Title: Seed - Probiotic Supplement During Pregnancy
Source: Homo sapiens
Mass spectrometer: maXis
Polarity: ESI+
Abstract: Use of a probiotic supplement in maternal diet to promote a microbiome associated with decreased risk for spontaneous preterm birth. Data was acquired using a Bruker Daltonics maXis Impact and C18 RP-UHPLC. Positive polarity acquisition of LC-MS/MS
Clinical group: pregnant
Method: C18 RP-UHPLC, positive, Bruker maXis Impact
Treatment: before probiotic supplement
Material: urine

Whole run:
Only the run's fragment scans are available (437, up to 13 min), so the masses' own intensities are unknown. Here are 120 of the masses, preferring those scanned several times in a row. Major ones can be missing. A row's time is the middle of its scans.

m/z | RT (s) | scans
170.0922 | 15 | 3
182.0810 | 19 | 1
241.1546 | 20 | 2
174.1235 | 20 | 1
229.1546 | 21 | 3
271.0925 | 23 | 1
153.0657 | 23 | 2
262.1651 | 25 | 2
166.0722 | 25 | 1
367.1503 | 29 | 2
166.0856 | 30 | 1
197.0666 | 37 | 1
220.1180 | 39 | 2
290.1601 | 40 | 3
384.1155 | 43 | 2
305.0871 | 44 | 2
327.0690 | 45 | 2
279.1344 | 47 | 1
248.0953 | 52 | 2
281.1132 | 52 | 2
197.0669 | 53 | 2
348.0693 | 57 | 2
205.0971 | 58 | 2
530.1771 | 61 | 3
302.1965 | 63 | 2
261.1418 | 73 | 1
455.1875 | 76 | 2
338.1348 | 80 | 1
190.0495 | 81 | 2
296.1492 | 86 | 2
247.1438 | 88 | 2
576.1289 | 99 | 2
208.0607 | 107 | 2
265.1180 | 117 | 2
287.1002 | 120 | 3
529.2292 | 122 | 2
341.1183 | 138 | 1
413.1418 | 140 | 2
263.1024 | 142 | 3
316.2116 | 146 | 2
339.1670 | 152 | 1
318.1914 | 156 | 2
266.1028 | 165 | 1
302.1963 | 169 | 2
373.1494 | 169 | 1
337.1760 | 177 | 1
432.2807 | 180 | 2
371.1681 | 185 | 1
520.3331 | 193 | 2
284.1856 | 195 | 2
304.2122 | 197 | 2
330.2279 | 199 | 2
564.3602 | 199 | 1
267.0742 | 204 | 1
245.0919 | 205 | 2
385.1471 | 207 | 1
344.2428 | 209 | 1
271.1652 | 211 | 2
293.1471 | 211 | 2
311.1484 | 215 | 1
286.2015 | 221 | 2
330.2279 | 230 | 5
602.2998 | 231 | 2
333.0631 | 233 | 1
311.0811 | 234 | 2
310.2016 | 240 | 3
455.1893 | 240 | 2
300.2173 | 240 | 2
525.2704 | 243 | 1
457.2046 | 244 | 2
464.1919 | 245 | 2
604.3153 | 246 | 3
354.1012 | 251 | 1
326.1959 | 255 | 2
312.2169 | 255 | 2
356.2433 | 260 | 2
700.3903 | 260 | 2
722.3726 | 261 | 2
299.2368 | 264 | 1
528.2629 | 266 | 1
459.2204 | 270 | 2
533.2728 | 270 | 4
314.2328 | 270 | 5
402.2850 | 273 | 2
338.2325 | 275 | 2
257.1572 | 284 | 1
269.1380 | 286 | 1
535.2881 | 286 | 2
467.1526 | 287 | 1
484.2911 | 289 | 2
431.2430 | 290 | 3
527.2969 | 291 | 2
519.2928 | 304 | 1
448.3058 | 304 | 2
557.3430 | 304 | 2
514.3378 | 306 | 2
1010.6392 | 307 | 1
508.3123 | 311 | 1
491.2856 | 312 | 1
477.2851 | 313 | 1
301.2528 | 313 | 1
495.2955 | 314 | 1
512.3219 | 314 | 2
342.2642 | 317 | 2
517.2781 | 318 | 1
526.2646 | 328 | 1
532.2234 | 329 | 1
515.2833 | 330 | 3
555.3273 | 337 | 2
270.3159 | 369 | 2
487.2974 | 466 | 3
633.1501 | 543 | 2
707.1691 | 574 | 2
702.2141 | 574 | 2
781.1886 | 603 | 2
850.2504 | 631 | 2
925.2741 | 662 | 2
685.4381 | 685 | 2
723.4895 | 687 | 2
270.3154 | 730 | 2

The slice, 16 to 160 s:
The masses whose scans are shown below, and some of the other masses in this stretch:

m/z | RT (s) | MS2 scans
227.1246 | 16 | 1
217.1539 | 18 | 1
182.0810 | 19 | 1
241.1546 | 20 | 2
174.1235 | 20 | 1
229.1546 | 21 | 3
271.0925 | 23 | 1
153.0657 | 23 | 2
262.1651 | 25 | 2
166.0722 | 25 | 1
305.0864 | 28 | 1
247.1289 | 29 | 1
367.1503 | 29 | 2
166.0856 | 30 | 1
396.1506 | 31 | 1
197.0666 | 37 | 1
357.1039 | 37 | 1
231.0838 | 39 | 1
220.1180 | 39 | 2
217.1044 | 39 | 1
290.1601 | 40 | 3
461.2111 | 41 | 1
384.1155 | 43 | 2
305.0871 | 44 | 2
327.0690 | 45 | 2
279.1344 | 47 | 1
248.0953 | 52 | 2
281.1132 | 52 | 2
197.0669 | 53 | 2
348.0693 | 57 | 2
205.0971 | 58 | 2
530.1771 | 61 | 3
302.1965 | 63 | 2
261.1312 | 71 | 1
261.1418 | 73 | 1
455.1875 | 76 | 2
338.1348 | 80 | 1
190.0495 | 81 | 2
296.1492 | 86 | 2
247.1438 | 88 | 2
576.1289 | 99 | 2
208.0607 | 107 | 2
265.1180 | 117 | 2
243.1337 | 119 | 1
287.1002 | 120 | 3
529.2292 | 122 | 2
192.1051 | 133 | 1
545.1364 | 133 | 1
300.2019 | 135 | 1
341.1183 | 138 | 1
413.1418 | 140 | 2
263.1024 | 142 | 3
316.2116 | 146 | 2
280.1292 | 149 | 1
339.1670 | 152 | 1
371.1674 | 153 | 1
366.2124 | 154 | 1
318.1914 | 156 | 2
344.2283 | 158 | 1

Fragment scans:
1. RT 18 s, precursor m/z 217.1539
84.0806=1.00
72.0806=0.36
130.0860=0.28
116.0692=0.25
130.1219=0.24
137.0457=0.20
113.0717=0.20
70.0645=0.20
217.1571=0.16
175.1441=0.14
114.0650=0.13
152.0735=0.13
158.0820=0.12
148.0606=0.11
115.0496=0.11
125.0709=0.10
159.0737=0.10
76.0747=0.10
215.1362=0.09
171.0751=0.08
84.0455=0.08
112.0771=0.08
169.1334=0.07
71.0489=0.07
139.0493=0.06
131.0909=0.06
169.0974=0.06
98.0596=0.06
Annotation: Likely formula C10H20N2O3 ([M+H]+, ion C10H21N2O3+). Likely class: Carboxylic acids and derivatives. This scan alone may not settle the call.
Candidates for C10H20N2O3 [M+H]+, with the chance of each:
N2-acetyl,N6,N6-dimethyllysine, CC(=O)NC(CCCCN(C)C)C(=O)O: 0.19
something else: 0.81
Assigned peaks:
70.0645 C4H8N+ (loss of C6H13NO3)
71.0489 C4H7O+ (loss of C6H14N2O2)
72.0806 C4H10N+ (loss of C6H11NO3)
76.0747 C3H10NO+ (loss of C7H11NO2)
84.0806 C5H10N+ (loss of C5H11NO3)
98.0596 C5H8NO+ (loss of C5H13NO2)
115.0496 C4H7N2O2+ (loss of C6H14O)
130.0860 C6H12NO2+ (loss of C4H9NO)
130.1219 C7H16NO+ (loss of C3H5NO2)
169.0974 C8H13N2O2+
169.1334 C9H17N2O+ (loss of CH4O2)
175.1441 C8H19N2O2+ (loss of C2H2O)

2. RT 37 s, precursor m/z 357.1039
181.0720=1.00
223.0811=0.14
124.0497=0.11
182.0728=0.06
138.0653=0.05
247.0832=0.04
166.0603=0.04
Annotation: Neutral losses: C6H8O6 to 181.0720. Formula candidates: C13H17N4O8+ 0.62. Top candidate: [M+H]+ of C13H16N4O8. If C13H17N4O8+: fragments: 247.0832 C11H11N4O3+, 181.0720 C7H9N4O2+, 138.0653 C6H8N3O+, 124.0497 C5H6N3O+. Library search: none.

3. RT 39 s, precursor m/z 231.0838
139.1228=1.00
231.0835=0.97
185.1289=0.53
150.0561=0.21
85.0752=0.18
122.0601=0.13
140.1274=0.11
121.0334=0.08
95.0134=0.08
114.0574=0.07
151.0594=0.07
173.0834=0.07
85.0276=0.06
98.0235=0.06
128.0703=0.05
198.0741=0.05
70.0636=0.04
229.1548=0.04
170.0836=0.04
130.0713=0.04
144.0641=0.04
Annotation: By mass alone: 122.0601 C7H8NO+, 98.0235 C4H4NO2+, 85.0752 C4H9N2+, 85.0276 C4H5O2+. No confident formula. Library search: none.

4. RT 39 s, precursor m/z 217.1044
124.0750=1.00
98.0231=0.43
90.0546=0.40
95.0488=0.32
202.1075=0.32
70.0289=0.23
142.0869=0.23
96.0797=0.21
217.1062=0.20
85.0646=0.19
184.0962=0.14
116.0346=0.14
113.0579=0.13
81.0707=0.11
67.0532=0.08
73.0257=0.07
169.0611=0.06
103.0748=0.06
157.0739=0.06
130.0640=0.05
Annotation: By mass alone: 70.0289 C3H4NO+. No confident formula. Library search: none.

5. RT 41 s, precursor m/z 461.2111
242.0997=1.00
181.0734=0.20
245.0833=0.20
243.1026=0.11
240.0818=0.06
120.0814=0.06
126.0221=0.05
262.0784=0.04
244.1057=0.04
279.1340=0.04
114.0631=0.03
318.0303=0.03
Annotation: Likely pantothenic acid, CC(C)(CO)C(O)C(=O)NCCC(=O)O (C9H17NO5, [2M+Na]+). Likely class: Organooxygen compounds. Another ion of the same compound would help confirm this.
Assigned peaks:
120.0814 C8H10N+
242.0997 C9H17NNaO5+
245.0833 C17H11NO+•

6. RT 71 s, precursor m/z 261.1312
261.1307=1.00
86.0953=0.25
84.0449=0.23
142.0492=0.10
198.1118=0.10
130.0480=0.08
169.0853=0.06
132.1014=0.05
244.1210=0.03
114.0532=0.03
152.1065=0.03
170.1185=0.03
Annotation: By mass alone: 84.0449 C4H6NO+. Possible markers: 84.0449 (glutamate or glutamine fragment). No confident formula. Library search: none.

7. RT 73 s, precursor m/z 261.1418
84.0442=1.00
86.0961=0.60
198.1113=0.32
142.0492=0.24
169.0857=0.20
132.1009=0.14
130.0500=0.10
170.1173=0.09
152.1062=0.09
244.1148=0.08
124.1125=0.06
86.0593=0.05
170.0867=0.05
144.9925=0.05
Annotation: By mass alone: 124.1125 C8H14N+, 86.0961 C5H12N+, 86.0593 C4H8NO+. Possible markers: 86.0961 (leucine or isoleucine immonium). No confident formula. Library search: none.

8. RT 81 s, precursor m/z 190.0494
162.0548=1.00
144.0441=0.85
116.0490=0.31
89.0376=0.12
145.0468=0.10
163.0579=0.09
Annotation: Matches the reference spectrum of Kynurenic acid. Formula C10H7NO3, ion [M+H]+, structure O=C(O)c1cc(=O)c2ccccc2[nH]1.
Assigned peaks:
89.0376 C7H5+ (loss of C3H3NO3)
116.0490 C8H6N+ (loss of C2H2O3)
144.0441 C9H6NO+ (loss of CH2O2)
162.0548 C9H8NO2+ (loss of CO)

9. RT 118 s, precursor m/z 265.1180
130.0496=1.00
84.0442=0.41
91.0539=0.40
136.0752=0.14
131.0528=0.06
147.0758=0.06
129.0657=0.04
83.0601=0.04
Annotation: Putatively Phenylacetylglutamine (C13H16N2O4, [M+H]+): NC(=O)CCC(NC(=O)Cc1ccccc1)C(=O)O. Class: Organic acids and derivatives / Carboxylic acids and derivatives.
Assigned peaks:
83.0601 C4H7N2+ (loss of C9H10O4)
84.0442 C4H6NO+ (loss of C9H11NO3)
91.0539 C7H7+ benzyl/tropylium
129.0657 C5H9N2O2+ (loss of C8H8O2)
130.0496 C5H8NO3+ (piece *C(CCC(N)=O)C(=O)O)
136.0752 C8H10NO+ (piece *NC(=O)Cc1ccccc1)
147.0758 C5H11N2O3+ (piece *NC(CCC(N)=O)C(=O)O)

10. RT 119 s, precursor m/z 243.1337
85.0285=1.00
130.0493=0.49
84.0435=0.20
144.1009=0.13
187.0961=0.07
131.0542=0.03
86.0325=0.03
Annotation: Likely formula C11H18N2O4 ([M+H]+, ion C11H19N2O4+).
Candidates for C11H18N2O4 [M+H]+, with the chance of each:
5-amino-2-(hex-2-enoylamino)-5-oxopentanoic acid, CCCC=CC(=O)NC(CCC(N)=O)C(=O)O (in silico): 0.19
something else: 0.81
Assigned peaks:
84.0435 C4H6NO+ (loss of C7H13NO3)
85.0285 C4H5O2+ (loss of C7H14N2O2)
130.0493 C5H8NO3+ (loss of C6H11NO)
144.1009 C7H14NO2+ (loss of C4H5NO2)
187.0961 C9H15O4+ (loss of C2H4N2)

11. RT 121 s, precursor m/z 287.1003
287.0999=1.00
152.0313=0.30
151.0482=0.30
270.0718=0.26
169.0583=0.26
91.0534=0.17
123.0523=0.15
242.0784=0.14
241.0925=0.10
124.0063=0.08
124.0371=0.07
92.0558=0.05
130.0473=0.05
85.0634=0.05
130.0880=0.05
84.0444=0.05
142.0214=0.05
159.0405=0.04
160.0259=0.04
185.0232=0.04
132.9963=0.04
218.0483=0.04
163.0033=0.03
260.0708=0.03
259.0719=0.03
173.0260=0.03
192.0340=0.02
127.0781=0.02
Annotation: Appears at about the same time as scan 9, and the two masses fit one molecule, C13H16N2O4, as [M+H]+ there and [M+Na]+ here. C13H16N2O4, seen as [M+Na]+; assigned to Phenylacetylglutamine, NC(=O)CCC(NC(=O)Cc1ccccc1)C(=O)O. Likely class: Carboxylic acids and derivatives.
Candidates for C13H16N2O4 [M+Na]+, with the chance of each:
Phenylacetylglutamine, NC(=O)CCC(NC(=O)Cc1ccccc1)C(=O)O: 0.94
something else: 0.06
Assigned peaks:
84.0444 C4H6NO+
91.0534 C7H7+ benzyl/tropylium
123.0523 C4H8N2NaO+ (loss of C9H8O3)
124.0371 C4H7NNaO2+ (loss of C9H9NO2)
130.0473 C3H9NNaO3+ (loss of C10H7NO)
151.0482 C5H8N2NaO2+ (loss of C8H8O2)
152.0313 C5H7NNaO3+ (loss of C8H9NO)
169.0583 C5H10N2NaO3+ (loss of C8H6O)
242.0784 C12H13NNaO3+ (loss of CH3NO)
270.0718 C13H13NNaO4+ (loss of NH3)
287.0999 precursor

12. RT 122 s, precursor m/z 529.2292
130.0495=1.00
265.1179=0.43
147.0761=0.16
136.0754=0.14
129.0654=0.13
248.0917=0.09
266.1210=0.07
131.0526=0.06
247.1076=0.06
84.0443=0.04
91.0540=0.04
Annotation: Ion formula C26H33N4O8+; adduct and structure open. Likely class: Carboxylic acids and derivatives.
Assigned peaks:
129.0654 C5H9N2O2+
130.0495 C5H8NO3+
136.0754 C8H10NO+
147.0761 C5H11N2O3+
247.1076 C13H15N2O3+
248.0917 C13H14NO4+
265.1179 C13H17N2O4+

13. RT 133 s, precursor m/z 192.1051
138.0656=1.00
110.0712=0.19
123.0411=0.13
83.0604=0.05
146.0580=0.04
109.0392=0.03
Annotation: Ion formula C8H18NO2S+; adduct and structure open. This scan alone may not settle the call. Much of the strong signal is not assigned to this ion.

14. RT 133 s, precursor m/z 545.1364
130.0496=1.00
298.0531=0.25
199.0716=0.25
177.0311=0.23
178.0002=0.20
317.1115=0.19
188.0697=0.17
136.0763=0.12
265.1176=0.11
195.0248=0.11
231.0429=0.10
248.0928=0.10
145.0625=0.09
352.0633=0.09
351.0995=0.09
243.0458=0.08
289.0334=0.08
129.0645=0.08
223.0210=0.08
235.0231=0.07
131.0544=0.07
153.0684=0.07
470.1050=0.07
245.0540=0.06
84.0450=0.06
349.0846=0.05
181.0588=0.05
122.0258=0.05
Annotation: Likely formula C21H28N4O9S2 ([M+H]+, ion C21H29N4O9S2+).
Candidates for C21H28N4O9S2 [M+H]+, with the chance of each:
NC(CSSCC(NC(=O)CCC(NC(=O)Cc1ccccc1)C(=O)O)C(=O)NCC(=O)O)C(=O)O (in silico): 0.20
something else: 0.80
Assigned peaks:
84.0450 C4H6NO+
122.0258 C3H8NO2S+
129.0645 C5H9N2O2+
130.0496 C5H8NO3+
136.0763 C8H10NO+
153.0684 C4H13N2O2S+
188.0697 C11H10NO2+
199.0716 C8H11N2O4+
265.1176 C13H17N2O4+
470.1050 C19H24N3O7S2+ (loss of C2H5NO2)

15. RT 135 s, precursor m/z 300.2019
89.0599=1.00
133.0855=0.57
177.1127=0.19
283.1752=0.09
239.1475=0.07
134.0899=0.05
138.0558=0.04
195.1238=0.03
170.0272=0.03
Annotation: C12H26O7, seen as [M+NH4]+; assigned to Hexaethylene glycol, OCCOCCOCCOCCOCCOCCO. Likely class: Organooxygen compounds.
Candidates for C12H26O7 [M+NH4]+, with the chance of each:
Hexaethylene glycol, OCCOCCOCCOCCOCCOCCO: 0.93
something else: 0.07
Assigned peaks:
89.0599 C4H9O2+ (piece *CCOCCO)
133.0855 C6H13O3+ (piece *CCOCCOCCO)
239.1475 C10H23O6+ (piece *OCCOCCOCCOCCOCCO)
283.1752 C12H27O7+ (loss of NH3)

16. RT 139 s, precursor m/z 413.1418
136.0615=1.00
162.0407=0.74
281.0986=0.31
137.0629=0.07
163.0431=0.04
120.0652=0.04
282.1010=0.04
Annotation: C15H20N6O8, seen as [M+H]+. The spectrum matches N6-Threonylcarbamoyladenosine, CC(O)C(NC(=O)Nc1ncnc2c1ncn2C1OC(CO)C(O)C1O)C(=O)O (MSI level 2).
Assigned peaks:
120.0652 C4H10NO3+ (piece *NC(C(=O)O)C(C)O)
136.0615 C5H6N5+ protonated adenine
162.0407 C6H4N5O+
281.0986 C10H13N6O4+ (piece *n1cnc2c(NC(=O)NC(C(=O)O)C(C)O)ncnc21)

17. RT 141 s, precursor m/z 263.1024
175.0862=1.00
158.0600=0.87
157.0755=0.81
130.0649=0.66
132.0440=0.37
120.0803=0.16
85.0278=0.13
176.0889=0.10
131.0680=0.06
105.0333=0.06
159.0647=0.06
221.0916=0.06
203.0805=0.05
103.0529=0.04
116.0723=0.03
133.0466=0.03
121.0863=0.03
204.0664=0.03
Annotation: Likely formula C13H14N2O4 ([M+H]+, ion C13H15N2O4+).
Assigned peaks:
85.0278 C4H5O2+ (loss of C9H10N2O2)
105.0333 C7H5O+ (loss of C6H10N2O3)
120.0803 C8H10N+ (loss of C5H5NO4)
130.0649 C9H8N+ (loss of C4H7NO4)
132.0440 C8H6NO+ (loss of C5H9NO3)
157.0755 C10H9N2+ (loss of C3H6O4)
158.0600 C10H8NO+ (loss of C3H7NO3)
175.0862 C10H11N2O+ (loss of C3H4O3)
203.0805 C11H11N2O2+ (loss of C2H4O2)
221.0916 C11H13N2O3+ (loss of C2H2O)

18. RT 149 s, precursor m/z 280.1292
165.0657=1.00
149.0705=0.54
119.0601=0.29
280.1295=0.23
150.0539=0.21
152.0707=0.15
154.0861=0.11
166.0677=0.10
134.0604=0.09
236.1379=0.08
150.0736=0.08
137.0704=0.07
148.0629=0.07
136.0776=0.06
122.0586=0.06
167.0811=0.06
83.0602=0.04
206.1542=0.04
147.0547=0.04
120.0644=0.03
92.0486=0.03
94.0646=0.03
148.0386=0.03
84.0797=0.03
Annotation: Ion formula C13H18N3O4+; adduct and structure open.
Candidates for C13H17N3O4 [M+H]+, with the chance of each:
Cc1ncc(CO)c(C=NN2CCCC2C(=O)O)c1O (in silico): 0.12
something else: 0.88
Assigned peaks:
83.0602 C4H7N2+ (loss of C9H11NO4)
119.0601 C7H7N2+ (loss of C6H11NO4)
134.0604 C8H8NO+ (loss of C5H10N2O3)
137.0704 C7H9N2O+ (loss of C6H9NO3)
149.0705 C8H9N2O+ (loss of C5H9NO3)
150.0539 C8H8NO2+ (loss of C5H10N2O2)
152.0707 C8H10NO2+ (loss of C5H8N2O2)
154.0861 C8H12NO2+ (loss of C5H6N2O2)
165.0657 C8H9N2O2+ (loss of C5H9NO2)
167.0811 C8H11N2O2+ (loss of C5H7NO2)
236.1379 C12H18N3O2+ (loss of CO2)
280.1295 precursor

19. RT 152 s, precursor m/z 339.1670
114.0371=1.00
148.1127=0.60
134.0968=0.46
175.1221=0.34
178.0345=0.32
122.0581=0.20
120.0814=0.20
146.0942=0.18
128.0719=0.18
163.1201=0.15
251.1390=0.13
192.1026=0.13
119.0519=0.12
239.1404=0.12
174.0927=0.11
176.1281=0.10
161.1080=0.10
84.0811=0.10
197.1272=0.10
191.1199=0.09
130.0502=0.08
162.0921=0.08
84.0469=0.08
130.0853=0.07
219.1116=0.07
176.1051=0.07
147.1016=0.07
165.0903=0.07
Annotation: By mass alone: 147.1016 C7H15O3+, 134.0968 C9H12N+, 130.0502 C5H8NO3+, 84.0811 C5H10N+. No confident formula. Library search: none.

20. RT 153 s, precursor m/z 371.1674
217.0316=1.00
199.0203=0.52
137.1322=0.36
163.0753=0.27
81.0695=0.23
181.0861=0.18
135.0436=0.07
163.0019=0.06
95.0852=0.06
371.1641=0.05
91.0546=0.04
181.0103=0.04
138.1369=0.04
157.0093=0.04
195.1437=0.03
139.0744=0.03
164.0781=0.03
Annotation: Tentative composition C16H28NaO8+.
Assigned peaks:
81.0695 C6H9+
91.0546 C7H7+
95.0852 C7H11+
135.0436 C8H7O2+
137.1322 C10H17+
163.0753 C10H11O2+
181.0103 C6H6NaO5+ (loss of C10H22O3)
181.0861 C10H13O3+
199.0203 C6H8NaO6+ (loss of C10H20O2)
217.0316 C6H10NaO7+ (loss of C10H18O)
371.1641 precursor

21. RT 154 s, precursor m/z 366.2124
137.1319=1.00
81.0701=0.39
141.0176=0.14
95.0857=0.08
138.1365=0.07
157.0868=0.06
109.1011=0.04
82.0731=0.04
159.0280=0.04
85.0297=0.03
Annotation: Likely formula C16H28O8 ([M+NH4]+, ion C16H32NO8+).
Assigned peaks:
81.0701 C6H9+
95.0857 C7H11+
109.1011 C8H13+
137.1319 C10H17+
141.0176 C6H5O4+

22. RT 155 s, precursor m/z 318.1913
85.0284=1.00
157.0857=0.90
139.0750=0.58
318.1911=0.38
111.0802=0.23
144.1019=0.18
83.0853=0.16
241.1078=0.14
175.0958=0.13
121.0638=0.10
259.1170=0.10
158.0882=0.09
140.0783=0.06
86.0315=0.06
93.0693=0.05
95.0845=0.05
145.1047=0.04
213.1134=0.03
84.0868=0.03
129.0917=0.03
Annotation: acylcarnitine; CAR 8:1;O2; C15H27NO6; [M+H]+.
Assigned peaks:
83.0853 C6H11+
85.0284 C4H5O2+
93.0693 C7H9+
95.0845 C7H11+
111.0802 C7H11O+
121.0638 C8H9O+
139.0750 C8H11O2+ (loss of C7H17NO4)
144.1019 C7H14NO2+ (loss of C8H14O4)
157.0857 C8H13O3+ (loss of C7H15NO3)
175.0958 C8H15O4+ (loss of C7H13NO2)
259.1170 C12H19O6+ (loss of C3H9N)
318.1911 precursor

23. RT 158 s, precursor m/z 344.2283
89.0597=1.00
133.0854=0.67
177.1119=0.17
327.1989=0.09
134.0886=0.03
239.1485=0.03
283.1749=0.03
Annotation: C14H30O8, seen as [M+NH4]+; assigned to heptaethylene glycol, OCCOCCOCCOCCOCCOCCOCCO. Likely class: Organooxygen compounds.
Candidates for C14H30O8 [M+NH4]+, with the chance of each:
heptaethylene glycol, OCCOCCOCCOCCOCCOCCOCCO: 0.96
something else: 0.04
Assigned peaks:
89.0597 C4H9O2+ (piece *CCOCCO)
133.0854 C6H13O3+ (piece *CCOCCOCCO)
177.1119 C8H17O4+ (piece *CCOCCOCCOCCO)

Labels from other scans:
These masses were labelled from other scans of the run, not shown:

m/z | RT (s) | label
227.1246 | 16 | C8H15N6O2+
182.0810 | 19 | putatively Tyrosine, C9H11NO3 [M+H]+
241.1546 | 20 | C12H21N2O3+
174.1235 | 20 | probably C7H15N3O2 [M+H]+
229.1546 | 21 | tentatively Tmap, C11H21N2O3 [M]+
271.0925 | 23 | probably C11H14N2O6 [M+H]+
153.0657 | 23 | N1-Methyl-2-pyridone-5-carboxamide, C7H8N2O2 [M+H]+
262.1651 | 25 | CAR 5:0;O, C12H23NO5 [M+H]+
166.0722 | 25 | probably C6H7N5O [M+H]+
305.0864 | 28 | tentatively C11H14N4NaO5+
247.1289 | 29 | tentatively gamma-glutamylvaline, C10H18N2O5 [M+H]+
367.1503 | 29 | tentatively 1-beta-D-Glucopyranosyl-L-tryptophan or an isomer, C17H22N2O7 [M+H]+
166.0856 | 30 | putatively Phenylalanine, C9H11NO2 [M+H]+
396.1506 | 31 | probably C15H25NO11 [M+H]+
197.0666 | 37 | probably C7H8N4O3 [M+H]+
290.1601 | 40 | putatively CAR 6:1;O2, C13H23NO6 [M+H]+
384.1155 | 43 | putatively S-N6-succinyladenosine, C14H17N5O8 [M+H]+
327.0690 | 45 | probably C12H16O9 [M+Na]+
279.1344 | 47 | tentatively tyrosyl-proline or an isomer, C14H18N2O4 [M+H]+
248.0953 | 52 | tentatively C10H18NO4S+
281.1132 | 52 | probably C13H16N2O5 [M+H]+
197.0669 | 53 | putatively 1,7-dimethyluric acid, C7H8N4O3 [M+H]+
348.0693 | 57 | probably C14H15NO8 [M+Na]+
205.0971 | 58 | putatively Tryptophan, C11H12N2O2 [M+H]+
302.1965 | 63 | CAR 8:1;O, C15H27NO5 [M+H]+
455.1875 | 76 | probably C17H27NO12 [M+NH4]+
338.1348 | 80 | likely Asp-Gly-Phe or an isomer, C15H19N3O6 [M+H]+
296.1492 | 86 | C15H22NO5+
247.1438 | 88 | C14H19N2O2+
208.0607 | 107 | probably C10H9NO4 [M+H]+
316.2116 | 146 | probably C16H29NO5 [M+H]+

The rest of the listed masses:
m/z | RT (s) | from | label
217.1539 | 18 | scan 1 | probably C10H20N2O3 [M+H]+
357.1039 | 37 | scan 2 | unknown
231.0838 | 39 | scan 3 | unknown
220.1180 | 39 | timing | probably [M+H]+ of the molecule that gives 461.2111 (likely pantothenic acid)
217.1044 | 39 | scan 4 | unknown
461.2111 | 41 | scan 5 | likely pantothenic acid, C9H17NO5 [2M+Na]+
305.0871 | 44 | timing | probably [M+H]+ of the molecule that gives 327.0690 (C12H16O9)
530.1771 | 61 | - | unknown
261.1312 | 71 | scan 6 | unknown
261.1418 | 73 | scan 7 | unknown
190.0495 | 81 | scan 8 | putatively Kynurenic acid, C10H7NO3 [M+H]+
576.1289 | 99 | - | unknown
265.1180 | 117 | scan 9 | putatively Phenylacetylglutamine, C13H16N2O4 [M+H]+
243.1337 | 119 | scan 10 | probably C11H18N2O4 [M+H]+
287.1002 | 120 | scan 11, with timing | probably [M+Na]+ of the molecule that gives 265.1180 (putatively Phenylacetylglutamine)
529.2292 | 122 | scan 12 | C26H33N4O8+
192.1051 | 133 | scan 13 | probably C8H18NO2S+ (the spectrum may be mixed)
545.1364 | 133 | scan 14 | probably C21H28N4O9S2 [M+H]+
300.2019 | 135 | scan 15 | Hexaethylene glycol, C12H26O7 [M+NH4]+, usually a lab contaminant
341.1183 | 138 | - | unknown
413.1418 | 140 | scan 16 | putatively N6-Threonylcarbamoyladenosine, C15H20N6O8 [M+H]+
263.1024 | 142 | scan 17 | probably C13H14N2O4 [M+H]+
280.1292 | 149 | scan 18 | C13H18N3O4+
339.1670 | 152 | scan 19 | unknown
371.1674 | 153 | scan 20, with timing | probably [M+Na]+ of the molecule that gives 366.2124 (C16H28O8)
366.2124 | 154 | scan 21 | probably C16H28O8 [M+NH4]+
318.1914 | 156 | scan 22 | CAR 8:1;O2, C15H27NO6 [M+H]+
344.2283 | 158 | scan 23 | heptaethylene glycol, C14H30O8 [M+NH4]+, usually a lab contaminant

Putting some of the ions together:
- At 41 s, 2 masses probably come from one molecule, likely pantothenic acid (C9H17NO5): 461.2111 [2M+Na]+ and 220.1180 [M+H]+.
- At 45 s, 2 masses probably come from one molecule, C12H16O9: 327.0690 [M+Na]+ and 305.0871 [M+H]+.
- At 117 s, 2 masses probably come from one molecule, putatively Phenylacetylglutamine (C13H16N2O4): 265.1180 [M+H]+ and 287.1002 [M+Na]+.
- At 154 s, 2 masses probably come from one molecule, C16H28O8: 366.2124 [M+NH4]+ and 371.1674 [M+Na]+.